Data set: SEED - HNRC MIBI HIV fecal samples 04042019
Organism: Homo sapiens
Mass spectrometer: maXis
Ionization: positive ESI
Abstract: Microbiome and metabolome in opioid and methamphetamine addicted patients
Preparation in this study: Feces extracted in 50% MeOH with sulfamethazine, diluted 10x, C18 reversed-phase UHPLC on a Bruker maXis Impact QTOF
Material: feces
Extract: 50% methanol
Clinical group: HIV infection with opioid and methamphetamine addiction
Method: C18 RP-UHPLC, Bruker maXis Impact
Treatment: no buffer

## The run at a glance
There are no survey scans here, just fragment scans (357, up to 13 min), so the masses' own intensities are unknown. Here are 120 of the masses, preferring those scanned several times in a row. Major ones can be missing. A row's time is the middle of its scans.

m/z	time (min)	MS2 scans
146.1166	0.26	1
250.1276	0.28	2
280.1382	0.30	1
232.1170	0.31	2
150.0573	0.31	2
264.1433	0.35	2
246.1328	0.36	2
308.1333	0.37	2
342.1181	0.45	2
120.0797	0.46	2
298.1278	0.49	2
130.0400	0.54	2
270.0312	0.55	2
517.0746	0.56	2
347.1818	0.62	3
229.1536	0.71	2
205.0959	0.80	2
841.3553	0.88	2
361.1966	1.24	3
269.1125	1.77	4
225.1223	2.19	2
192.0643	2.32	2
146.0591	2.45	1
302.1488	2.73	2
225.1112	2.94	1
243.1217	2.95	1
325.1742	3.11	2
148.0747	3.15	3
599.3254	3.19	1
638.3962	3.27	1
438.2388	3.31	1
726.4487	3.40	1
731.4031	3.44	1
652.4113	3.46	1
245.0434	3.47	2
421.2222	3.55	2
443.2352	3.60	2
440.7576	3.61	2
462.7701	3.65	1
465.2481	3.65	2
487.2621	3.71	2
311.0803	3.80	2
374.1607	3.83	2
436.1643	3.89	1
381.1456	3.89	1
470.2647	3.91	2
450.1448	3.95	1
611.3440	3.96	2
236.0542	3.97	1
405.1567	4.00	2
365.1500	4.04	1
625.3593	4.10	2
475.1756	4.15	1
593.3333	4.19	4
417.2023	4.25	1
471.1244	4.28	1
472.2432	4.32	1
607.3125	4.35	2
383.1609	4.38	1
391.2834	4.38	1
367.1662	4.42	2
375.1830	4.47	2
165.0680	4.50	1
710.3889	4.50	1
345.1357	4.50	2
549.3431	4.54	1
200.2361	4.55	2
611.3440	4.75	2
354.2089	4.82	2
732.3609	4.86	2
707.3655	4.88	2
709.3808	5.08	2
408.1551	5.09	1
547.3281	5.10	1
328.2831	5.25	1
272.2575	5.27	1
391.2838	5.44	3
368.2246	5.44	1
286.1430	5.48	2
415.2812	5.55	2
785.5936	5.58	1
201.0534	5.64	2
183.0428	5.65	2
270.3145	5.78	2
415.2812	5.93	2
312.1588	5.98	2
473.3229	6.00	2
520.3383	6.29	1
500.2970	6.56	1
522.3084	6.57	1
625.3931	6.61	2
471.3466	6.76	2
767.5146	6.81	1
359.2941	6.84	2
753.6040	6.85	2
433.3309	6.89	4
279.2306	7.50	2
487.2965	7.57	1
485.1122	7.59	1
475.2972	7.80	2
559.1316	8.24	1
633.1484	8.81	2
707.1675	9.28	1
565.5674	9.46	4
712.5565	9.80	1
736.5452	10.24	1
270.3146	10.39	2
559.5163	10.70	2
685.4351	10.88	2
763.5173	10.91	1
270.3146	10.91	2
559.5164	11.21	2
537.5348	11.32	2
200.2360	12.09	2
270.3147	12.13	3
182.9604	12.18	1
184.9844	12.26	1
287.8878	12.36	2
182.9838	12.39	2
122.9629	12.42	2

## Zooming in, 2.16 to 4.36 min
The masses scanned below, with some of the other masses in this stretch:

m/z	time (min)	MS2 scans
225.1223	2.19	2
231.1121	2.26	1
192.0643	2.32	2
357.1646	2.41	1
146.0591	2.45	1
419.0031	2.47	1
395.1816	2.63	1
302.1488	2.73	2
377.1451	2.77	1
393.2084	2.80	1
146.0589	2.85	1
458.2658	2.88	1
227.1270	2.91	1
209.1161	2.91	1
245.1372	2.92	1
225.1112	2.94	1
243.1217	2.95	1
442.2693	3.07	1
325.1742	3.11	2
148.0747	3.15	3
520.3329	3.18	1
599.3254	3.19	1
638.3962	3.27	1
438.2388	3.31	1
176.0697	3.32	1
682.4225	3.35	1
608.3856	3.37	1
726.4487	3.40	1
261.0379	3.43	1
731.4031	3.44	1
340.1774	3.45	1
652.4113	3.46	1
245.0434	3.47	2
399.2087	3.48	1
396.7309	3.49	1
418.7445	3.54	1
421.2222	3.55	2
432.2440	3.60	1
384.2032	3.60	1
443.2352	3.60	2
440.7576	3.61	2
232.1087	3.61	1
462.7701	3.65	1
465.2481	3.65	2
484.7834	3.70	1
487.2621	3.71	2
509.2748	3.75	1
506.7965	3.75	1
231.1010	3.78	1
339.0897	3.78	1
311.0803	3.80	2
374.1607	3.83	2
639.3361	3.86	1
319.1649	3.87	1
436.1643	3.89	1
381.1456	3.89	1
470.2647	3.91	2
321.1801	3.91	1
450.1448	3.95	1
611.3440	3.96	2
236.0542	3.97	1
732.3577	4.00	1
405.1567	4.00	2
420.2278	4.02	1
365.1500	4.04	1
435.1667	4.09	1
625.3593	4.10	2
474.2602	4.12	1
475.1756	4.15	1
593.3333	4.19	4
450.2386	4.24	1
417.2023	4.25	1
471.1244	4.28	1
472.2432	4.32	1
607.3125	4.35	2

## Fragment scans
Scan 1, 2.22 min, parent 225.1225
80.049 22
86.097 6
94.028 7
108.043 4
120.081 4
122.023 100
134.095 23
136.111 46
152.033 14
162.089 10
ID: Ion C11H17N2O3+, likely [M+H]+ of C11H16N2O3; structure open.
Peaks: 80.049 C5H6N+ | 94.028 C5H4NO+ | 122.023 C6H4NO2+ | 134.095 C9H12N+ loss of C2H5NO3 | 136.111 C9H14N+ loss of C2H3NO3 | 152.033 C7H6NO3+ loss of C4H11N | 162.089 C10H12NO+ loss of CH5NO2
Possible structures for C11H16N2O3 [M+H]+ (probability): 0.17 NCCCCCn1c(C=O)ccc1C(=O)O (in silico) | 0.83 something else

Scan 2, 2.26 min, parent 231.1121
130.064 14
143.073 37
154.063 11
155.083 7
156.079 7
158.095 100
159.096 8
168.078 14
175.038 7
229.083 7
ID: Likely Tetrahydroharman-3-carboxylic acid, CC1NC(C(=O)O)Cc2c1[nH]c1ccccc21 (C13H14N2O2, [M+H]+). This scan alone may not settle the call.
Peaks: 130.064 C9H8N+ indolylmethyl (quinolinium) | 143.073 C10H9N+• | 155.083 C12H11+ loss of CH4N2O2 | 156.079 C11H10N+ loss of C2H5NO2 | 158.095 C11H12N+ loss of C2H3NO2
Possible structures for C13H14N2O2 [M+H]+ (probability): 0.80 Tetrahydroharman-3-carboxylic acid, CC1NC(C(=O)O)Cc2c1[nH]c1ccccc21 | 0.20 something else

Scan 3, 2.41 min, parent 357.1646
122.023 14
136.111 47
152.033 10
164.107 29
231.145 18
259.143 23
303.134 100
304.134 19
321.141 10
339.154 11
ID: Ion formula probably C16H25N2O7+.
Peaks: 122.023 C6H4NO2+ | 136.111 C9H14N+ | 152.033 C7H6NO3+ | 164.107 C10H14NO+ | 259.143 C15H19N2O2+ | 321.141 C16H21N2O5+ loss of 2 H2O | 339.154 C16H23N2O6+ loss of H2O

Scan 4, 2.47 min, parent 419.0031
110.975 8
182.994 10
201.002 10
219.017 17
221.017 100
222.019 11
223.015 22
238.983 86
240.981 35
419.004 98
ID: C12H19Cl3O8, [M+Na]+: Sucralose or an isomer (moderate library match). ClCC1(OC2OC(CO)C(Cl)C(O)C2O)OC(CCl)C(O)C1O.
Peaks: 221.017 C6H11ClNaO5+ | 238.983 C6H10Cl2NaO4+ | 419.004 C12H19Cl3NaO8+ precursor

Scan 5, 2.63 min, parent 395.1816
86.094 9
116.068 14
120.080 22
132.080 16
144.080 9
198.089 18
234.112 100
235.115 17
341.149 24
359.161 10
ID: Ion C19H27N2O7+, likely [M+H]+ of C19H26N2O7; structure open. Likely class: Carboxylic acids and derivatives. This scan alone may not settle the call.
Peaks: 120.080 C8H10N+ | 132.080 C9H10N+ | 144.080 C10H10N+ | 198.089 C13H12NO+ | 234.112 C16H14N2+• | 341.149 C19H21N2O4+ loss of 3 H2O

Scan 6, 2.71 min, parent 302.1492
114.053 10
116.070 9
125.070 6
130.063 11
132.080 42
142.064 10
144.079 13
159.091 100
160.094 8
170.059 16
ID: [M+H]+ of C16H19N3O3. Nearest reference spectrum trp-pro, O=C(C(N)Cc1c[nH]c2ccccc12)N1CCCC1C(=O)O; the fit is partial, so an isomer is as likely.
Peaks: 132.080 C9H10N+ | 144.079 C10H10N+ | 159.091 C10H11N2+ | 170.059 C11H8NO+

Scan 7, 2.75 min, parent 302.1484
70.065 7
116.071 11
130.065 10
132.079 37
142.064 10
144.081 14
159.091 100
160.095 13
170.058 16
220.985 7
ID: Likely trp-pro, NC(Cc1c[nH]c2ccccc12)C(=O)N1CCCC1C(=O)O or a close isomer (C16H19N3O3, [M+H]+).
Peaks: 70.065 C4H8N+ | 130.065 C9H8N+ | 132.079 C9H10N+ | 142.064 C10H8N+ | 144.081 C10H10N+ | 159.091 C10H11N2+ | 170.058 C11H8NO+

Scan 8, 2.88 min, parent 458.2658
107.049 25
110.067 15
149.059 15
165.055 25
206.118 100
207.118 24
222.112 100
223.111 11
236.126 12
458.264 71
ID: The ion is C25H36N3O5+. This scan alone may not settle the call.

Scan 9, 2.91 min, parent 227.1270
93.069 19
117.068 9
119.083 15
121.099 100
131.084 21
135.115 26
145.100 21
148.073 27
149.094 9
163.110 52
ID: Ion C12H19O4+, likely [M+H]+ of C12H18O4; structure open.
Peaks: 93.069 C7H9+ | 117.068 C9H9+ | 121.099 C9H13+ | 131.084 C10H11+ | 135.115 C10H15+ loss of C2H4O4 | 145.100 C11H13+ | 163.110 C11H15O+ loss of CH2O2 + H2O
Possible structures for C12H18O4 [M+H]+ (probability): 0.16 12-hydroxyjasmonic acid, O=C(O)CC1CCC(=O)C1CC=CCCO | 0.10 5-[4-(5-oxooxolan-2-yl)butyl]oxolan-2-one, O=C1CCC(CCCCC2CCC(=O)O2)O1 | 0.03 3-(2-oxo-1-oxaspiro[4.5]decan-4-yl)propanoic acid, O=C(O)CCC1CC(=O)OC12CCCCC2 | 0.71 something else

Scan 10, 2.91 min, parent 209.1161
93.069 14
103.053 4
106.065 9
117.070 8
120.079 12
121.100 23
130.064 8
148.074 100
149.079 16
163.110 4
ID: Fragments with one fitting formula: 130.064 C9H8N+, 121.100 C9H13+, 93.069 C7H9+.

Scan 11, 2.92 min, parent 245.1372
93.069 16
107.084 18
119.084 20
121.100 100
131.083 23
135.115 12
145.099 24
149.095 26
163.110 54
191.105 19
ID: Ion C12H21O5+, likely [M+H]+ of C12H20O5; structure open.
Peaks: 93.069 C7H9+ | 107.084 C8H11+ | 119.084 C9H11+ | 121.100 C9H13+ | 135.115 C10H15+ | 149.095 C10H13O+ | 163.110 C11H15O+ | 191.105 C12H15O2+ loss of 3 H2O

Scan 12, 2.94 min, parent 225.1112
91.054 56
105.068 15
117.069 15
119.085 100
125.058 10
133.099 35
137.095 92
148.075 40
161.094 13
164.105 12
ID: The ion is C12H17O4+.
Peaks: 91.054 C7H7+ | 105.068 C8H9+ | 117.069 C9H9+ | 119.085 C9H11+ | 125.058 C7H9O2+ | 133.099 C10H13+ loss of C2H4O4 | 137.095 C9H13O+ loss of C3H4O3

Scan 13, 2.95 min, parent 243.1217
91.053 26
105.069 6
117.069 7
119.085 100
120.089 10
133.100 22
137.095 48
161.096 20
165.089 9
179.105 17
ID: Ion C12H19O5+, likely [M+H]+ of C12H18O5; structure open.
Peaks: 91.053 C7H7+ | 105.069 C8H9+ | 117.069 C9H9+ | 119.085 C9H11+ | 133.100 C10H13+ | 137.095 C9H13O+ | 161.096 C11H13O+ | 165.089 C10H13O2+ loss of C2H6O3 | 179.105 C11H15O2+ loss of CH2O2 + H2O

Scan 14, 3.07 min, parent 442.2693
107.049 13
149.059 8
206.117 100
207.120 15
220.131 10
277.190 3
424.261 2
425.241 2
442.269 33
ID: Ion C25H36N3O4+, likely [M+H]+ of C25H35N3O4; structure open.
Peaks: 107.049 C7H7O+ | 149.059 C9H9O2+ | 206.117 C12H16NO2+ | 220.131 C13H18NO2+ | 442.269 C25H36N3O4+ precursor
Possible structures for C25H35N3O4 [M+H]+ (probability): 0.14 O=C(CCc1ccccc1O)NCCCCNCCCNC(=O)CCc1ccccc1O (in silico) | 0.86 something else

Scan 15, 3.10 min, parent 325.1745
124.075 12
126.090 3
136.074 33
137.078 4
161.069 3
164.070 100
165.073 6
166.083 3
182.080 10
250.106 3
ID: Ion formula probably C16H25N2O5+. The call may need more than this one scan.
Peaks: 124.075 C7H10NO+ | 136.074 C8H10NO+ | 164.070 C9H10NO2+ | 182.080 C9H12NO3+

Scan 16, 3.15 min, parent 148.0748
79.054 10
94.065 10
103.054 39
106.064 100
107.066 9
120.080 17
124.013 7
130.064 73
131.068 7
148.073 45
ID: Likely O=C1CCc2ccccc2N1 (C9H9NO, [M+H]+).
Peaks: 79.054 C6H7+ loss of C3H3NO | 94.065 C6H8N+ loss of C3H2O | 103.054 C8H7+ loss of CH3NO | 106.064 C7H8N+ loss of C2H2O | 120.080 C8H10N+ loss of CO | 130.064 C9H8N+ loss of H2O | 148.073 C9H10NO+ precursor
Possible structures for C9H9NO [M+H]+ (probability): 0.82 O=C1CCc2ccccc2N1 | 0.18 something else

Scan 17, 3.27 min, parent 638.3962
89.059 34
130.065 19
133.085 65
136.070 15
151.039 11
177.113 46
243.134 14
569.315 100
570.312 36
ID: Ion formula probably C27H60NO15+. This scan alone may not settle the call.

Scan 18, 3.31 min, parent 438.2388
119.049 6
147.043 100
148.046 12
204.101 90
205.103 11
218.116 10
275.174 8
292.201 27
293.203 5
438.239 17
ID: Tentative: Dicoumaroyl Spermidine (C25H31N3O4, [M+H]+), O=C(C=Cc1ccc(O)cc1)NCCCCNCCCNC(=O)C=Cc1ccc(O)cc1, or a close isomer.
Peaks: 119.049 C8H7O+ | 147.043 C9H7O2+ | 204.101 C12H14NO2+ | 275.174 C16H23N2O2+ | 438.239 C25H32N3O4+ precursor

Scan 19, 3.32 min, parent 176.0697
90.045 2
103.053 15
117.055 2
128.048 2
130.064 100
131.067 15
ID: Likely Indole-3-acetic acid, O=C(O)Cc1c[nH]c2ccccc12 (C10H9NO2, [M+H]+).
Peaks: 103.053 C8H7+ loss of C2H3NO2 | 130.064 C9H8N+ indolylmethyl (quinolinium)
Possible structures for C10H9NO2 [M+H]+ (probability): 0.71 Indole-3-acetic acid, O=C(O)Cc1c[nH]c2ccccc12 | 0.29 something else

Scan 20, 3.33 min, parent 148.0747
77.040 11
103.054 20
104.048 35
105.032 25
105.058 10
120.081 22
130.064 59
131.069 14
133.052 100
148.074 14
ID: Formula C9H9NO, ion [M+H]+. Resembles 3-methyl-2-oxindole (CC1C(=O)Nc2ccccc21) but not peak for peak; possibly an isomer. The isomer Cc1c(O)[nH]c2ccccc12 fits about as well.
Peaks: 103.054 C8H7+ loss of CH3NO | 104.048 C7H6N+ loss of C2H4O | 105.032 C7H5O+ loss of C2H5N | 130.064 C9H8N+ loss of H2O | 133.052 C8H7NO+• | 148.074 C9H10NO+ precursor

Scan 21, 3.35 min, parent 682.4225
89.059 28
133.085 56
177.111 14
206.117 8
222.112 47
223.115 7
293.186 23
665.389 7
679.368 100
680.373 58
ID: Ion formula probably C29H64NO16+. This scan alone may not settle the call.

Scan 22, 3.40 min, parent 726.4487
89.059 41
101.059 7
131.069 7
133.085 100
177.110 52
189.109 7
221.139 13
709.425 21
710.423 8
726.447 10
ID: Ion C31H68NO17+, likely [M+NH4]+ of C31H64O17; structure open.
Peaks: 89.059 C4H9O2+ | 101.059 C5H9O2+ | 131.069 C6H11O3+ | 133.085 C6H13O3+ | 177.110 C8H17O4+ | 221.139 C13H19NO2+• | 726.447 C31H68NO17+ precursor
Possible structures for C31H64O17 [M+NH4]+ (probability): 0.10 OCCOCCOCCOCCOCCOCCOCCOCC(O)COCCOCCOCCOCCOCCOCCOCCO (in silico) | 0.90 something else

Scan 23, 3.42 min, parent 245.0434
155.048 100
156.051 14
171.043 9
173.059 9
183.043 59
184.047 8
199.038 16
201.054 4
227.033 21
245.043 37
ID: Likely Urolithin C, O=c1oc2cc(O)ccc2c2cc(O)c(O)cc12 or a close isomer (C13H8O5, [M+H]+).
Peaks: 155.048 C11H7O+ loss of C2H2O4 | 171.043 C11H7O2+ loss of C2H2O3 | 173.059 C11H9O2+ loss of C2O3 | 183.043 C12H7O2+ loss of CH2O3 | 199.038 C12H7O3+ loss of CH2O2 | 201.054 C12H9O3+ loss of CO2 | 227.033 C13H7O4+ loss of H2O | 245.043 C13H9O5+ precursor
Possible structures for C13H8O5 [M+H]+ (probability): 0.39 Urolithin C, O=c1oc2cc(O)ccc2c2cc(O)c(O)cc12 | 0.05 4,9,10-trihydroxybenzo[c]chromen-6-one, O=c1oc2c(O)cccc2c2c(O)c(O)ccc12 | 0.56 something else

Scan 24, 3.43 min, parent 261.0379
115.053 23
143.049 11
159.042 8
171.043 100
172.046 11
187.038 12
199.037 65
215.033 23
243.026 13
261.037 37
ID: Ion C13H9O6+, likely [M+H]+ of C13H8O6; structure open.
Peaks: 115.053 C9H7+ | 143.049 C10H7O+ | 171.043 C11H7O2+ loss of C2H2O4 | 187.038 C11H7O3+ loss of C2H2O3 | 199.037 C12H7O3+ loss of CH2O3 | 215.033 C12H7O4+ loss of CH2O2 | 243.026 C13H7O5+ loss of H2O | 261.037 C13H9O6+ precursor
Possible structures for C13H8O6 [M+H]+ (probability): 0.36 Urolithin D, O=c1oc2c(O)c(O)ccc2c2cc(O)c(O)cc12 | 0.03 6-(2-carboxyethenyl)-4-oxochromene-2-carboxylic acid, O=C(O)C=Cc1ccc2oc(C(=O)O)cc(=O)c2c1 | 0.61 something else

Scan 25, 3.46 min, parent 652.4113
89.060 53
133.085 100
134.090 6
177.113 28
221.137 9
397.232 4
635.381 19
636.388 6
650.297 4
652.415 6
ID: The ion is C28H62NO15+.
Peaks: 89.060 C4H9O2+ | 133.085 C6H13O3+ | 177.113 C11H15NO+• | 221.137 C10H21O5+ | 635.381 C28H59O15+ loss of NH3

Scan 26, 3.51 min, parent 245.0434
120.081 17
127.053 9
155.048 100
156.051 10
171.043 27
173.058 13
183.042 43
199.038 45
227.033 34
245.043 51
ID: Ion C13H9O5+; neutral C13H8O5, RDBE 10; structure open.
Peaks: 127.053 C10H7+ | 155.048 C11H7O+ loss of C2H2O4 | 171.043 C11H7O2+ loss of C2H2O3 | 173.058 C11H9O2+ loss of C2O3 | 183.042 C12H7O2+ loss of CH2O3 | 199.038 C12H7O3+ loss of CH2O2 | 227.033 C13H7O4+ loss of H2O | 245.043 C13H9O5+ precursor

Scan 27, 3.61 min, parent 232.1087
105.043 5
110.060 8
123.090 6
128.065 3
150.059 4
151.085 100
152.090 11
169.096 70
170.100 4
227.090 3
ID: Fragments with one fitting formula: 123.090 C7H11N2+, 110.060 C6H8NO+. Formula candidates: C12H14N3O2+, score 0.22.

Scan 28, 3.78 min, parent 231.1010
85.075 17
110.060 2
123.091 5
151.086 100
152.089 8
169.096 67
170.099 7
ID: Fragments with one fitting formula: 151.086 C8H11N2O+, 123.091 C7H11N2+, 85.075 C4H9N2+.

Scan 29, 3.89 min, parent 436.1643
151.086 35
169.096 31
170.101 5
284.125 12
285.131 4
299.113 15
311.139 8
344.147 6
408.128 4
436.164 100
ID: Fragments with one fitting formula: 151.086 C8H11N2O+. Formula candidates: C19H26N5O5S+, score 0.10.

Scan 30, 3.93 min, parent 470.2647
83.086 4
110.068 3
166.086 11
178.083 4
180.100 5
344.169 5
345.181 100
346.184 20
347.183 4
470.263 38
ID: The ion is C26H36N3O5+. May be an in-source fragment.
Peaks: 180.100 C10H14NO2+ | 345.181 C24H25O2+ | 470.263 C26H36N3O5+ precursor

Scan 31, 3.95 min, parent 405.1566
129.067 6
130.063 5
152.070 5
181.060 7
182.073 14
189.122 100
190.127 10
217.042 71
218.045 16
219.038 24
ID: Ion C21H26ClN2O4+, likely [M+H]+ of C21H25ClN2O4; structure open.
Peaks: 152.070 C8H10NO2+ | 181.060 C8H9N2O3+ | 189.122 C8H17N2O3+ | 219.038 C10H7N2O4+
Possible structures for C21H25ClN2O4 [M+H]+ (probability): 0.11 O=C(O)COCCN1CCN(C(c2ccccc2)c2c(O)cccc2Cl)CC1 (in silico) | 0.04 O=C(O)COCCN1CCN(C(c2ccc(O)cc2)c2ccccc2Cl)CC1 (in silico) | 0.03 O=C(O)COCCN1CCN(C(c2ccccc2)c2ccc(Cl)c(O)c2)CC1 (in silico) | 0.82 something else

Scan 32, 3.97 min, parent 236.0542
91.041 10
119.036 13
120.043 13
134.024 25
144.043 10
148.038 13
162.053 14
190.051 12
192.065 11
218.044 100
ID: Ion C11H10NO5+, likely [M+H]+ of C11H9NO5; structure open.
Peaks: 119.036 C7H5NO+• | 120.043 C7H6NO+ | 144.043 C9H6NO+ loss of C2H4O4 | 148.038 C8H6NO2+ loss of C3H4O3 | 162.053 C9H8NO2+ loss of C2H2O3 | 192.065 C10H10NO3+ loss of CO2 | 218.044 C11H8NO4+ loss of H2O

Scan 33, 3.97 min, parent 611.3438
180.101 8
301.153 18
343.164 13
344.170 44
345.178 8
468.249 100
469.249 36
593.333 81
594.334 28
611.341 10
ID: Ion C33H47N4O7+, likely [M+H]+ of C33H46N4O7; structure open.
Peaks: 180.101 C10H14NO2+ | 301.153 C17H21N2O3+ | 343.164 C19H23N2O4+ | 344.170 C19H24N2O4+• | 345.178 C19H25N2O4+ | 468.249 C31H34NO3+ | 611.341 C33H47N4O7+ precursor
Possible structures for C33H46N4O7 [M+H]+ (probability): 0.06 CCC1C(C=C2NC(Cc3[nH]c(CC4NC(=O)C(C(C)O)=C4C)c(C)c3CCC(=O)O)=C(CCC(=O)O)C2C)NC(=O)C1C | 0.06 CC=C1C(O)NC(Cc2[nH]c(C=c3[nH]c(=C(O)C4NC(=O)C(C)C4CC)c(C)c3CCC(=O)O)c(CCC(=O)O)c2C)C1C | 0.88 something else

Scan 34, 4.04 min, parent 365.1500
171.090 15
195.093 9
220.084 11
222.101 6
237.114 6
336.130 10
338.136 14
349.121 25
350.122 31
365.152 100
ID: Fragments with one fitting formula: 171.090 C11H11N2+.

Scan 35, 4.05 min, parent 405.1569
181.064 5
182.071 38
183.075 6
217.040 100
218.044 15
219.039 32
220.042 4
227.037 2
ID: Ion C21H26ClN2O4+, likely [M+H]+ of C21H25ClN2O4; structure open. Likely class: Benzene and substituted derivatives.
Peaks: 181.064 C13H9O+ | 182.071 C10H13ClN+ | 217.040 C13H10ClO+ | 219.039 C10H7N2O4+
Possible structures for C21H25ClN2O4 [M+H]+ (probability): 0.14 O=C(O)COCCN1CCN(C(c2ccc(Cl)cc2)c2cccc(O)c2)CC1 (in silico) | 0.08 O=C(O)COCCN1CCN(C(c2ccccc2)c2ccc(Cl)c(O)c2)CC1 (in silico) | 0.78 something else

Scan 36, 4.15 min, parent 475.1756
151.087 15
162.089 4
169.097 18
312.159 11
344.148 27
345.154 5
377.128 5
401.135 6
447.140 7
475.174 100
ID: [M+H]+ of C21H26N6O5S; best candidate, uncertain: CCCc1nc(C)c2c(=O)[nH]c(-c3cc(S(=O)(=O)N4CCNC(=O)C4)ccc3OCC)nn12.
Peaks: 162.089 C10H12NO+ | 401.135 C18H21N6O3S+ loss of C3H6O2 | 447.140 C19H23N6O5S+ loss of C2H4 | 475.174 C21H27N6O5S+ precursor
Possible structures for C21H26N6O5S [M+H]+ (probability): 0.63 CCCc1nc(C)c2c(=O)[nH]c(-c3cc(S(=O)(=O)N4CCNC(=O)C4)ccc3OCC)nn12 | 0.37 something else

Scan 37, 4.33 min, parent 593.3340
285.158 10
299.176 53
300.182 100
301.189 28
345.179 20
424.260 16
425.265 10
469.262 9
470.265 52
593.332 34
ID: Ion C33H45N4O6+, likely [M+H]+ of C33H44N4O6; structure open. Likely class: Tetrapyrroles and derivatives.
Peaks: 285.158 C17H21N2O2+ | 299.176 C23H23+ | 300.182 C18H24N2O2+• | 301.189 C18H25N2O2+ | 345.179 C19H25N2O4+ | 424.260 C30H34NO+ | 470.265 C31H36NO3+ | 593.332 C33H45N4O6+ precursor
Possible structures for C33H44N4O6 [M+H]+ (probability): 0.49 Urobilinogen, CCC1=C(C)C(Cc2[nH]c(Cc3[nH]c(CC4NC(=O)C(C)=C4CC)c(C)c3CCC(=O)O)c(CCC(=O)O)c2C)NC1=O | 0.04 CCC=C(C)C(Cc1[nH]c(C=C2N=C(CC3NC(=O)C(C)=C3CC)C(C)=C2CCC(=O)O)c(CCC(=O)O)c1C)NC=O | 0.47 something else

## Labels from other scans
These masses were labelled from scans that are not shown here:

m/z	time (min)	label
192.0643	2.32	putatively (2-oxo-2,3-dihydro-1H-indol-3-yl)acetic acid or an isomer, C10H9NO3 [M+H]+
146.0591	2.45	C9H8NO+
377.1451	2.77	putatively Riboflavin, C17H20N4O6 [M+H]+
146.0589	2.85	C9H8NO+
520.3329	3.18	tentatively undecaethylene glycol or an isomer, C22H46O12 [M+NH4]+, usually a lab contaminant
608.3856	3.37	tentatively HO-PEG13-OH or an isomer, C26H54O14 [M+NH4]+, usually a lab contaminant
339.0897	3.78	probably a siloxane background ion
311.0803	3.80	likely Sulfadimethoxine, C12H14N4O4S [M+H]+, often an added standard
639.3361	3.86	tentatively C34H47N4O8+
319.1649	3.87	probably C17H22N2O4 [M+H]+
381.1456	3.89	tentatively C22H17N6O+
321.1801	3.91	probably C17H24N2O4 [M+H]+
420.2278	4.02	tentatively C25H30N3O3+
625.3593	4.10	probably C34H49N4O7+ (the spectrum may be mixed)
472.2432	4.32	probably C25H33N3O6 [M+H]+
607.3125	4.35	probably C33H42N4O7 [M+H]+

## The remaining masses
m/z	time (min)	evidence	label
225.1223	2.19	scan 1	probably C11H16N2O3 [M+H]+
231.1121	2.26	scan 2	likely Tetrahydroharman-3-carboxylic acid, C13H14N2O2 [M+H]+
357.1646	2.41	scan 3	tentatively C16H25N2O7+
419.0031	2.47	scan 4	tentatively Sucralose or an isomer, C12H19Cl3O8 [M+Na]+
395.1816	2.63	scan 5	probably C19H26N2O7 [M+H]+
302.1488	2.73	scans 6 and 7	likely trp-pro or an isomer, C16H19N3O3 [M+H]+
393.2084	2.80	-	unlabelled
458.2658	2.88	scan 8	probably C25H36N3O5+
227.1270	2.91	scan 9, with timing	probably [M+H-H2O]+ of the molecule that gives 245.1372 (C12H20O5)
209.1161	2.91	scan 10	unlabelled
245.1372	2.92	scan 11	probably C12H20O5 [M+H]+
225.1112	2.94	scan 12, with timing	probably [M+H-H2O]+ of the molecule that gives 243.1217 (C12H18O5)
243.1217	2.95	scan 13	probably C12H18O5 [M+H]+
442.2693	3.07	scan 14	probably C25H35N3O4 [M+H]+
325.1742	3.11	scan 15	tentatively C16H25N2O5+
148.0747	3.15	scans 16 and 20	likely O=C1CCc2ccccc2N1, C9H9NO [M+H]+
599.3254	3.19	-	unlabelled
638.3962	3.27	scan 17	tentatively C27H60NO15+
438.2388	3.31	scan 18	tentatively Dicoumaroyl Spermidine or an isomer, C25H31N3O4 [M+H]+
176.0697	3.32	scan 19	likely Indole-3-acetic acid, C10H9NO2 [M+H]+
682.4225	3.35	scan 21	tentatively C29H64NO16+
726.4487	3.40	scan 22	probably C31H64O17 [M+NH4]+
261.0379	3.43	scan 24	probably C13H8O6 [M+H]+
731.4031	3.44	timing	probably [M+Na]+ of the molecule that gives 726.4487 (C31H64O17)
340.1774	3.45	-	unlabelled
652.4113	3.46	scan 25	C28H62NO15+
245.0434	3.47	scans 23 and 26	likely Urolithin C or an isomer, C13H8O5 [M+H]+
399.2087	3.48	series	probably a PEG-type polymer or detergent, in a series with steps of C2H4O
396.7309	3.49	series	probably a PEG-type polymer or detergent, in a series with steps of C2H4O
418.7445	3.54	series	probably a PEG-type polymer or detergent, in a series with steps of C2H4O
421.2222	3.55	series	probably a PEG-type polymer or detergent, in a series with steps of C2H4O
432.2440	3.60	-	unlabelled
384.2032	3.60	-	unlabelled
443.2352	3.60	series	probably a PEG-type polymer or detergent, in a series with steps of C2H4O
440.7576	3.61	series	probably a PEG-type polymer or detergent, in a series with steps of C2H4O
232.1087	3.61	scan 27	unlabelled
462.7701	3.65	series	probably a PEG-type polymer or detergent, in a series with steps of C2H4O
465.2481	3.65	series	probably a PEG-type polymer or detergent, in a series with steps of C2H4O
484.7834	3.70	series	probably a PEG-type polymer or detergent, in a series with steps of C2H4O
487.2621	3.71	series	probably a PEG-type polymer or detergent, in a series with steps of C2H4O
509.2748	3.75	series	probably a PEG-type polymer or detergent, in a series with steps of C2H4O
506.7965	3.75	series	probably a PEG-type polymer or detergent, in a series with steps of C2H4O
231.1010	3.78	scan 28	unlabelled
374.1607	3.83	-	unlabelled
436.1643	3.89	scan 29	unlabelled
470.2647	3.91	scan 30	probably C26H36N3O5+
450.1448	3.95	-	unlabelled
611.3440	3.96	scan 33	probably C33H46N4O7 [M+H]+
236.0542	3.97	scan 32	probably C11H9NO5 [M+H]+
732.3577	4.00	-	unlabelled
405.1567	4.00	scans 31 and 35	probably C21H25ClN2O4 [M+H]+
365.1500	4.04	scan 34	unlabelled
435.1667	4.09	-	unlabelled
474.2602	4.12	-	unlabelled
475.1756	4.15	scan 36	tentatively CCCc1nc(C)c2c(=O)[nH]c(-c3cc(S(=O)(=O)N4CCNC(=O)C4)ccc3OCC)nn12, C21H26N6O5S [M+H]+
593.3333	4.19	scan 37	probably C33H44N4O6 [M+H]+
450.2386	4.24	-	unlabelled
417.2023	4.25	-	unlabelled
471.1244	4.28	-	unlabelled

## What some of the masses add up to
- At 2.92 min, 2 masses probably come from one molecule, C12H20O5: 245.1372 [M+H]+ and 227.1270 [M+H-H2O]+.
- At 2.95 min, 2 masses probably come from one molecule, C12H18O5: 243.1217 [M+H]+ and 225.1112 [M+H-H2O]+.
- At 3.40 min, 2 masses probably come from one molecule, C31H64O17: 726.4487 [M+NH4]+ and 731.4031 [M+Na]+.